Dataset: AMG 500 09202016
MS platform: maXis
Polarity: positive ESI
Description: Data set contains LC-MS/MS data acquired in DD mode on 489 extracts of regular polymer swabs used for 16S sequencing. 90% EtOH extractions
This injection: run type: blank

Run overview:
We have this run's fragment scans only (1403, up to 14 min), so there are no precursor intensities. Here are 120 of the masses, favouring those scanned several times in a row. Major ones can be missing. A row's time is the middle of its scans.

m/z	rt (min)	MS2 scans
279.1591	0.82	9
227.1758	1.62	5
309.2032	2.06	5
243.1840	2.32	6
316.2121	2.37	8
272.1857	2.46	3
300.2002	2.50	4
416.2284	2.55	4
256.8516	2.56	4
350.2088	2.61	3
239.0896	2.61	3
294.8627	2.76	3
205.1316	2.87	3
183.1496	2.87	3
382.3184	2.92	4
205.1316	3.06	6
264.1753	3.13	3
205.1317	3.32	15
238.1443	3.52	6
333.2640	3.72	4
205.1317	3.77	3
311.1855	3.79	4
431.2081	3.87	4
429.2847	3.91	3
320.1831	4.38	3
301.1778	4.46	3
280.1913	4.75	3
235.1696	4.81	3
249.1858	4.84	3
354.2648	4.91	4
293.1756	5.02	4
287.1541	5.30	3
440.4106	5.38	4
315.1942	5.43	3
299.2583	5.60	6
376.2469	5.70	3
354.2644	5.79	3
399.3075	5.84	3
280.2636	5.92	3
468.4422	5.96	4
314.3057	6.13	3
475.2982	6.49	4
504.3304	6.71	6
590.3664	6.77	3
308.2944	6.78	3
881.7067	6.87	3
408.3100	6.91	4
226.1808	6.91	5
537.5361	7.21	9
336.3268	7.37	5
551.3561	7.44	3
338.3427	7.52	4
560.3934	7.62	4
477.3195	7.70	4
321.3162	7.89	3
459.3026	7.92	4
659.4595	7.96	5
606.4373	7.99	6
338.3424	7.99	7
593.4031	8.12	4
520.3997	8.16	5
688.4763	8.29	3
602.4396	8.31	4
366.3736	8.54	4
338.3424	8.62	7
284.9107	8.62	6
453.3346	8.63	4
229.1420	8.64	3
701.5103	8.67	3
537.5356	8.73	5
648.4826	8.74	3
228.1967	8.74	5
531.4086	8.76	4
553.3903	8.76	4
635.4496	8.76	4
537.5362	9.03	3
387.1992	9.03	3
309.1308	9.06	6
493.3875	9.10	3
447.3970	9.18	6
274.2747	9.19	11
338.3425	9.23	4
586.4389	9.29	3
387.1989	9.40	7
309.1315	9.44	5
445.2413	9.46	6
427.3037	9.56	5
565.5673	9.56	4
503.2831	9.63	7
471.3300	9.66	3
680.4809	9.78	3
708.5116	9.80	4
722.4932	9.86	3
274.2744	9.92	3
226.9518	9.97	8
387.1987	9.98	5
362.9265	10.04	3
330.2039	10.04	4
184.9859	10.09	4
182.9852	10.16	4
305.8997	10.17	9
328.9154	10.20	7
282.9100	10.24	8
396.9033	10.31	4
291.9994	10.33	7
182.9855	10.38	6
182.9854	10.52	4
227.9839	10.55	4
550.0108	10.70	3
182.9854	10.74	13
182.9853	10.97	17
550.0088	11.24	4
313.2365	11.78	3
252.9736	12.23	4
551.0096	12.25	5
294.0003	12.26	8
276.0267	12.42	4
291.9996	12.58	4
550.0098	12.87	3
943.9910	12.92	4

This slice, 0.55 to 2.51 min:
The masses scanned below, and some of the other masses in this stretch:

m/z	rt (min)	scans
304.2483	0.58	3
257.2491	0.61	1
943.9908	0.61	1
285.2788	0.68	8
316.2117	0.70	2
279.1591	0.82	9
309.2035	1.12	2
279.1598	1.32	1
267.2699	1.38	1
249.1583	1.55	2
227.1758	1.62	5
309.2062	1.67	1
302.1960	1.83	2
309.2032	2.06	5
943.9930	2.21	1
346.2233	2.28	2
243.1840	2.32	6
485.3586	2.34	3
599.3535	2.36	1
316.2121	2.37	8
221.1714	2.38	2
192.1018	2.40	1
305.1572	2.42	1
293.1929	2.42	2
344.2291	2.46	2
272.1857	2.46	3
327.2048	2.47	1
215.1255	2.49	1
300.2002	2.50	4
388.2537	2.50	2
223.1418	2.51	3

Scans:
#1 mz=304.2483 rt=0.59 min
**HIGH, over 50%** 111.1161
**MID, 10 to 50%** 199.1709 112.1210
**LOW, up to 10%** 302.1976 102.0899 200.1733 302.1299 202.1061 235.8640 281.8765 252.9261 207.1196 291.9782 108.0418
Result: Ion formula probably C16H34NO4+.
Fragment ions:
  111.1161 C8H15+ (C8H19NO4 lost)

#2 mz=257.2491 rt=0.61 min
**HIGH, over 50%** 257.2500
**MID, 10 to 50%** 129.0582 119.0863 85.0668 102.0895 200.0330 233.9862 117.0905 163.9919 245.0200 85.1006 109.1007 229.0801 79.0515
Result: No formula scored well. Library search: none.

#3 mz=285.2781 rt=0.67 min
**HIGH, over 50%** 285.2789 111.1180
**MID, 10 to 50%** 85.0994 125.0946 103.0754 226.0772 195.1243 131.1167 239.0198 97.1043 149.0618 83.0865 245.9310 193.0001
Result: The ion is C18H37O2+. A better scan would help confirm this. Much of the strong signal is not assigned to this ion.

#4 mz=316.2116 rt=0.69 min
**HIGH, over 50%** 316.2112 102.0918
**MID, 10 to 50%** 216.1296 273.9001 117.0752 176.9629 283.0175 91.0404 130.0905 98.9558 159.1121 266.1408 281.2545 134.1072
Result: Ion formula probably C16H30NO5+. Much of the strong signal is not assigned to this ion.

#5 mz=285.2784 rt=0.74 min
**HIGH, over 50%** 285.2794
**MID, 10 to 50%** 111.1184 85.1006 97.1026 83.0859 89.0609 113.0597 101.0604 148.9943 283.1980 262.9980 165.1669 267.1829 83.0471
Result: The ion is C18H37O2+. Much of the strong signal is not assigned to this ion.

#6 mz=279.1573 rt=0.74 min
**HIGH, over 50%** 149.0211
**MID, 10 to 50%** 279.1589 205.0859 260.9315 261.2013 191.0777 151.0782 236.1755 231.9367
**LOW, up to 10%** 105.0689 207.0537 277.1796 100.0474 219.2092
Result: The ion is C16H23O4+. A better scan would help confirm this. Much of the strong signal is not assigned to this ion.

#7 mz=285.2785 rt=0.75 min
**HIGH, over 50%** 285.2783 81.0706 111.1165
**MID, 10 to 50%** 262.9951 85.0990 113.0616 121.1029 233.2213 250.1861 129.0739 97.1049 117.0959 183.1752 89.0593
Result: The ion is C18H37O2+. Much of the strong signal is not assigned to this ion.

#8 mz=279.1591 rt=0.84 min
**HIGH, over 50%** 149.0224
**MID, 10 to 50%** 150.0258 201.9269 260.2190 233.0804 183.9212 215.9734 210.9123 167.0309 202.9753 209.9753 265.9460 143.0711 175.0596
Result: The ion is C16H23O4+. Much of the strong signal is not assigned to this ion.

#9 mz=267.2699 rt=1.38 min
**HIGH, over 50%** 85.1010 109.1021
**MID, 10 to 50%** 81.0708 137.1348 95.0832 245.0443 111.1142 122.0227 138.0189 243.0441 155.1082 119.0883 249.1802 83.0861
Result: Ion formula probably C18H35O+.

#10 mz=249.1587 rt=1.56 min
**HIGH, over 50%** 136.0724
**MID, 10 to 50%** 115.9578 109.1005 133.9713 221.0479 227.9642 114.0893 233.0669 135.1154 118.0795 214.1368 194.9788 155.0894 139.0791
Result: Ion formula probably C12H22N2NaO2+. A better scan would help confirm this. Much of the strong signal is not assigned to this ion.

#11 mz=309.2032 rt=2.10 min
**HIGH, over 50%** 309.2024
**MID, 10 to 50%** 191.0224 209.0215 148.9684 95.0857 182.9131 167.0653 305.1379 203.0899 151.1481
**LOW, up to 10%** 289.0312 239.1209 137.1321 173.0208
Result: Small ions: 151.1481 C11H19+, 137.1321 C10H17+, 95.0857 C7H11+. No formula scored well. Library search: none.

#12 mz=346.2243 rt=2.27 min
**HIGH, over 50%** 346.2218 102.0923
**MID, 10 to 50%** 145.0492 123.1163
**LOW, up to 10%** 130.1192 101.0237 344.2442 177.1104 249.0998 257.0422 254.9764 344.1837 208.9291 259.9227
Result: Small ions: 123.1163 C9H15+, 101.0237 C4H5O3+. No formula scored well. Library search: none.

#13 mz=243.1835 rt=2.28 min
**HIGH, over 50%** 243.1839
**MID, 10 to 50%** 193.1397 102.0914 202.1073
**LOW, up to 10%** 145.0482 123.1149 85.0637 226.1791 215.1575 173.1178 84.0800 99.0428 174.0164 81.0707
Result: Small ions: 173.1178 C9H17O3+, 84.0800 C5H10N+, 81.0707 C6H9+. No formula scored well. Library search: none.

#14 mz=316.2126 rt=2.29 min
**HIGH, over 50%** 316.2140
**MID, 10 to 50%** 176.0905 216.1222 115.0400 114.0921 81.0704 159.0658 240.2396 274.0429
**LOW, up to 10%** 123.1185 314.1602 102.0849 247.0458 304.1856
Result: Small ions: 114.0921 C6H12NO+, 81.0704 C6H9+. No formula scored well. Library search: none.

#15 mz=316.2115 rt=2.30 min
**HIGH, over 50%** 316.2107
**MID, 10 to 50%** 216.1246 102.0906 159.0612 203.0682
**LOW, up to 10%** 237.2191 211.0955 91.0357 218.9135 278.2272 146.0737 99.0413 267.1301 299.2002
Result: Ion formula probably C16H30NO5+. A better scan would help confirm this.

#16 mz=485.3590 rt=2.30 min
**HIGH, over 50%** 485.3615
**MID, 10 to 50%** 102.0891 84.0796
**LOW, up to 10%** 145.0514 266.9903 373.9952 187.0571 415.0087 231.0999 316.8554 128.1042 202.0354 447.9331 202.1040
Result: Ion formula probably C26H49N2O6+.

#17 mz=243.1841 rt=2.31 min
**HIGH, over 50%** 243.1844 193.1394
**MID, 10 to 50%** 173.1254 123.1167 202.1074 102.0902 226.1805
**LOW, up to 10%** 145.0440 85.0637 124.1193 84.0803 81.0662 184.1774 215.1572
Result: Small ions: 123.1167 C9H15+, 84.0803 C5H10N+. No formula scored well. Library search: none.

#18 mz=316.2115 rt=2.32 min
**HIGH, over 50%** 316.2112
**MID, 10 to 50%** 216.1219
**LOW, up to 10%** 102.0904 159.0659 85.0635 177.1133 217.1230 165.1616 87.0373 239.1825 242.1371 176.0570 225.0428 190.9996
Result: [M+H]+ of C16H29NO5; best candidate, uncertain: COC(=O)CCC(=O)OCCN1C(C)(C)CC(O)CC1(C)C.

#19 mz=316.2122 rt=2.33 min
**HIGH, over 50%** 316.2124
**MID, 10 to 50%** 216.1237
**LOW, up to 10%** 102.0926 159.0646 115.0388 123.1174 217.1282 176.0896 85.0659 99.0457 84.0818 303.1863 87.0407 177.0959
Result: [M+H]+ of C16H29NO5; best candidate, uncertain: COC(=O)CCC(=O)OCCN1C(C)(C)CC(O)CC1(C)C. A better scan would help confirm this.
Chance of each structure for C16H29NO5 [M+H]+:
  COC(=O)CCC(=O)OCCN1C(C)(C)CC(O)CC1(C)C: 0.54
  C=C(CC(=O)OC)OOCCN1C(C)(C)CC(O)CC1(C)C: 0.04
  none of these: 0.42
Fragment ions:
  316.2124 C16H30NO5+ precursor
  216.1237 C10H18NO4+ (C6H12O lost)
  159.0646 C7H11O4+ (C9H19NO lost)
  123.1174 C9H15+ (C7H15NO5 lost)
  115.0388 C5H7O3+

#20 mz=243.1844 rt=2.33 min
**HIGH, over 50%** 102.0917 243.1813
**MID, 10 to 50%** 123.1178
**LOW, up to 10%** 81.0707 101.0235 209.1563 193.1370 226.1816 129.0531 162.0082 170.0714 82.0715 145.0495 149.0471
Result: Small ions: 81.0707 C6H9+. No formula scored well. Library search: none.

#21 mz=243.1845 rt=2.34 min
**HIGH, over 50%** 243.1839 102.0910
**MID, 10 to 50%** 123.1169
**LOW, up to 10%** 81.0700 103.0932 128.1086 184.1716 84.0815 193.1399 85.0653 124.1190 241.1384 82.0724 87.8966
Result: Small ions: 123.1169 C9H15+, 81.0700 C6H9+. No formula scored well. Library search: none.

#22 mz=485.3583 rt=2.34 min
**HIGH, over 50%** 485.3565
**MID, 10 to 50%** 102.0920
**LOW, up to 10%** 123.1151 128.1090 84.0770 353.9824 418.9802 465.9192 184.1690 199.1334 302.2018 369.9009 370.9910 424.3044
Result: Small ions: 102.0920 C5H12NO+. Candidate ion formulas, none certain: C26H49N2O6+, score 0.08. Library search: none.

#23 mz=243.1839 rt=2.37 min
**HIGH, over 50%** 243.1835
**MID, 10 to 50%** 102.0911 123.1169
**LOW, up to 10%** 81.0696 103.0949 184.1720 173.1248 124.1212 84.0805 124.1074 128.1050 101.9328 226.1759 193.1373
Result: Small ions: 123.1169 C9H15+, 81.0696 C6H9+. No formula scored well. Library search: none.

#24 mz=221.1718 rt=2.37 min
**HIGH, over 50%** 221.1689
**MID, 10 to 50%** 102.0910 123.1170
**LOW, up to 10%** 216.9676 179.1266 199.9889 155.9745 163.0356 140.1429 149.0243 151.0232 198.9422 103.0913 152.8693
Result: Small ions: 140.1429 C9H18N+. No formula scored well. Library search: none.

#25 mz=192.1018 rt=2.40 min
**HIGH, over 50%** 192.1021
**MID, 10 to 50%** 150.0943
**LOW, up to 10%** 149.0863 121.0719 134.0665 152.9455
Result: Ion formula probably C11H14NO2+.

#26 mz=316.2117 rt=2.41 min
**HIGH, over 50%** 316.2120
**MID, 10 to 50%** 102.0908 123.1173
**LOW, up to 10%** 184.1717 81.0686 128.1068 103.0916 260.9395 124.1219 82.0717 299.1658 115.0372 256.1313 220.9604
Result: [M+H]+ of C16H29NO5; best candidate, uncertain: COC(=O)CCC(=O)OCCN1C(C)(C)CC(O)CC1(C)C. A better scan would help confirm this.
Chance of each structure for C16H29NO5 [M+H]+:
  COC(=O)CCC(=O)OCCN1C(C)(C)CC(O)CC1(C)C: 0.54
  C=C(CC(=O)OC)OOCCN1C(C)(C)CC(O)CC1(C)C: 0.04
  none of these: 0.42
Fragment ions:
  316.2120 C16H30NO5+ precursor
  128.1068 C7H14NO+ (C9H16O4 lost)
  123.1173 C9H15+ (C7H15NO5 lost)
  102.0908 C5H12NO+

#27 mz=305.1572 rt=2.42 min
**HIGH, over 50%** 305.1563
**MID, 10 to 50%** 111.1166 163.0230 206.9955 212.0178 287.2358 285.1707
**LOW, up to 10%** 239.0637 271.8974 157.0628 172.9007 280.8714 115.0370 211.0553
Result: Ion formula probably C12H26NaO7+. This ion alone may not settle the call.

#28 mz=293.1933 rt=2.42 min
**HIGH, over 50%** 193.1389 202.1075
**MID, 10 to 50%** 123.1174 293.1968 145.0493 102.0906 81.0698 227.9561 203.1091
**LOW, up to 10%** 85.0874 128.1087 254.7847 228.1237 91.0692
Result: Small ions: 123.1174 C9H15+, 81.0698 C6H9+. No formula scored well. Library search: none.

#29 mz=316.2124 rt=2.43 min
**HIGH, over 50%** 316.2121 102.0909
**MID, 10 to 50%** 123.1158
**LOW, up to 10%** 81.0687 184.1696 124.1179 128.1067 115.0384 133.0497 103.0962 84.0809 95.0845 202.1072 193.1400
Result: Likely formula C16H29NO5 ([M+H]+, ion C16H30NO5+).
Chance of each structure for C16H29NO5 [M+H]+:
  COC(=O)CCC(=O)OCCN1C(C)(C)CC(O)CC1(C)C: 0.11
  CC1(C)CC(OC(=O)CCCC(=O)O)CC(C)(C)N1CCO (in silico): 0.03
  COC(=O)CCC(=O)OC1CC(C)(C)N(CCO)C(C)(C)C1 (in silico): 0.03
  none of these: 0.83
Fragment ions:
  316.2121 C16H30NO5+ precursor
  184.1696 C11H22NO+ (C5H8O4 lost)
  128.1067 C7H14NO+ (C9H16O4 lost)
  123.1158 C9H15+ (C7H15NO5 lost)
  102.0909 C5H12NO+
  81.0687 C6H9+

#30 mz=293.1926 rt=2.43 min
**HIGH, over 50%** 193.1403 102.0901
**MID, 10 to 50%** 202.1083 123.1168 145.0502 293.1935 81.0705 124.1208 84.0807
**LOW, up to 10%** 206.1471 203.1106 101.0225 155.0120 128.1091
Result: Small ions: 123.1168 C9H15+, 84.0807 C5H10N+, 81.0705 C6H9+. No formula scored well. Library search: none.

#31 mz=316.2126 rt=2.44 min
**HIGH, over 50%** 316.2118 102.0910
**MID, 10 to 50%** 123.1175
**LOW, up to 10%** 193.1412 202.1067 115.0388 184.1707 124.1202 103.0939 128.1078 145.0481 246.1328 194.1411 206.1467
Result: [M+H]+ of C16H29NO5; best candidate, uncertain: COC(=O)CCC(=O)OCCN1C(C)(C)CC(O)CC1(C)C. A better scan would help confirm this.
Chance of each structure for C16H29NO5 [M+H]+:
  COC(=O)CCC(=O)OCCN1C(C)(C)CC(O)CC1(C)C: 0.52
  C=C(CC(=O)OC)OOCCN1C(C)(C)CC(O)CC1(C)C: 0.04
  none of these: 0.44
Fragment ions:
  316.2118 C16H30NO5+ precursor
  202.1067 C9H16NO4+ (C7H14O lost)
  123.1175 C9H15+ (C7H15NO5 lost)
  115.0388 C5H7O3+
  102.0910 C5H12NO+

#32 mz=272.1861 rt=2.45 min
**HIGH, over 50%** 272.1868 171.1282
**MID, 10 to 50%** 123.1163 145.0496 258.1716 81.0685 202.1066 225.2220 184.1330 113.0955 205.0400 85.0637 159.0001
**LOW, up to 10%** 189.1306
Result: Small ions: 123.1163 C9H15+. No formula scored well. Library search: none.

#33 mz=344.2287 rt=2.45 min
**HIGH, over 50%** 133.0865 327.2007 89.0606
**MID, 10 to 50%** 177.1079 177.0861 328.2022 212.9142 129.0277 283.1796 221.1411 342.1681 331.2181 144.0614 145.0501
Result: Likely heptaethylene glycol, OCCOCCOCCOCCOCCOCCOCCO (C14H30O8, [M+NH4]+). Class: Organooxygen compounds. A better scan would help confirm this.
Chance of each structure for C14H30O8 [M+NH4]+:
  heptaethylene glycol, OCCOCCOCCOCCOCCOCCOCCO: 0.89
  none of these: 0.11
Fragment ions:
  327.2007 C14H31O8+ (NH3 lost)
  145.0501 C6H9O4+
  133.0865 C6H13O3+ from *CCOCCOCCO
  89.0606 C4H9O2+ from *CCOCCO

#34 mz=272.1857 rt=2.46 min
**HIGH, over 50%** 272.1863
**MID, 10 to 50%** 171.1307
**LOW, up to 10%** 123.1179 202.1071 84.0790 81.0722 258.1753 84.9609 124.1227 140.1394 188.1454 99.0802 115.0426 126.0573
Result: Ion formula probably C14H26NO4+. The call may need more than this one scan.

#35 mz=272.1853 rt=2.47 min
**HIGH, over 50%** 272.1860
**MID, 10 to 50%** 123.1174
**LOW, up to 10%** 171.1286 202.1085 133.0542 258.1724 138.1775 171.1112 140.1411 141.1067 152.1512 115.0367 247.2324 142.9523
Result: Ion formula probably C14H26NO4+.

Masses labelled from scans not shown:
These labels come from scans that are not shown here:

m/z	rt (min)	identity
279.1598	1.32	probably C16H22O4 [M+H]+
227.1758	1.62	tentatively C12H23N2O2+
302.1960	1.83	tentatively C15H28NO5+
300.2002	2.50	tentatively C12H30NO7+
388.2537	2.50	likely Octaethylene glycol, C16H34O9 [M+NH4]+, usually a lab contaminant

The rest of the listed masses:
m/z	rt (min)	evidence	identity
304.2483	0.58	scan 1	tentatively C16H34NO4+
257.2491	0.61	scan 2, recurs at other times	unknown (perhaps background, or a peak's tail)
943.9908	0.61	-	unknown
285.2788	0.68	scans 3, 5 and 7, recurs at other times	probably C18H37O2+ (the spectrum may be mixed) (perhaps background, or a peak's tail)
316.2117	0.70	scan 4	tentatively C16H30NO5+ (the spectrum may be mixed)
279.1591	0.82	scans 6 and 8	probably C16H23O4+ (the spectrum may be mixed)
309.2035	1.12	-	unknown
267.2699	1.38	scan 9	tentatively C18H35O+
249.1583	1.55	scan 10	tentatively C12H22N2NaO2+ (the spectrum may be mixed)
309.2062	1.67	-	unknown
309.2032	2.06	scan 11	unknown
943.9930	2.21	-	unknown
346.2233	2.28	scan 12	unknown
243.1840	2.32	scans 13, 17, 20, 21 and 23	unknown
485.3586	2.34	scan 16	tentatively C26H49N2O6+
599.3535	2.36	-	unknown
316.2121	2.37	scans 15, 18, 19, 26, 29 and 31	tentatively COC(=O)CCC(=O)OCCN1C(C)(C)CC(O)CC1(C)C, C16H29NO5 [M+H]+, usually a lab contaminant
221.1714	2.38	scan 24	unknown
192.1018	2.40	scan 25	tentatively C11H14NO2+
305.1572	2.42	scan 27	tentatively C12H26NaO7+
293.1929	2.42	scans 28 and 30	unknown
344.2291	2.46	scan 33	likely heptaethylene glycol, C14H30O8 [M+NH4]+, usually a lab contaminant
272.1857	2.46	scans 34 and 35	tentatively C14H26NO4+
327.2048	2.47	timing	probably [M+H]+ of the molecule that gives 344.2291 (likely heptaethylene glycol), usually a lab contaminant
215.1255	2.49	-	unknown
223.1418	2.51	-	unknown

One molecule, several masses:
- At 2.46 min, 2 masses probably come from one molecule, likely heptaethylene glycol (C14H30O8), usually a lab contaminant: 344.2291 [M+NH4]+ and 327.2048 [M+H]+.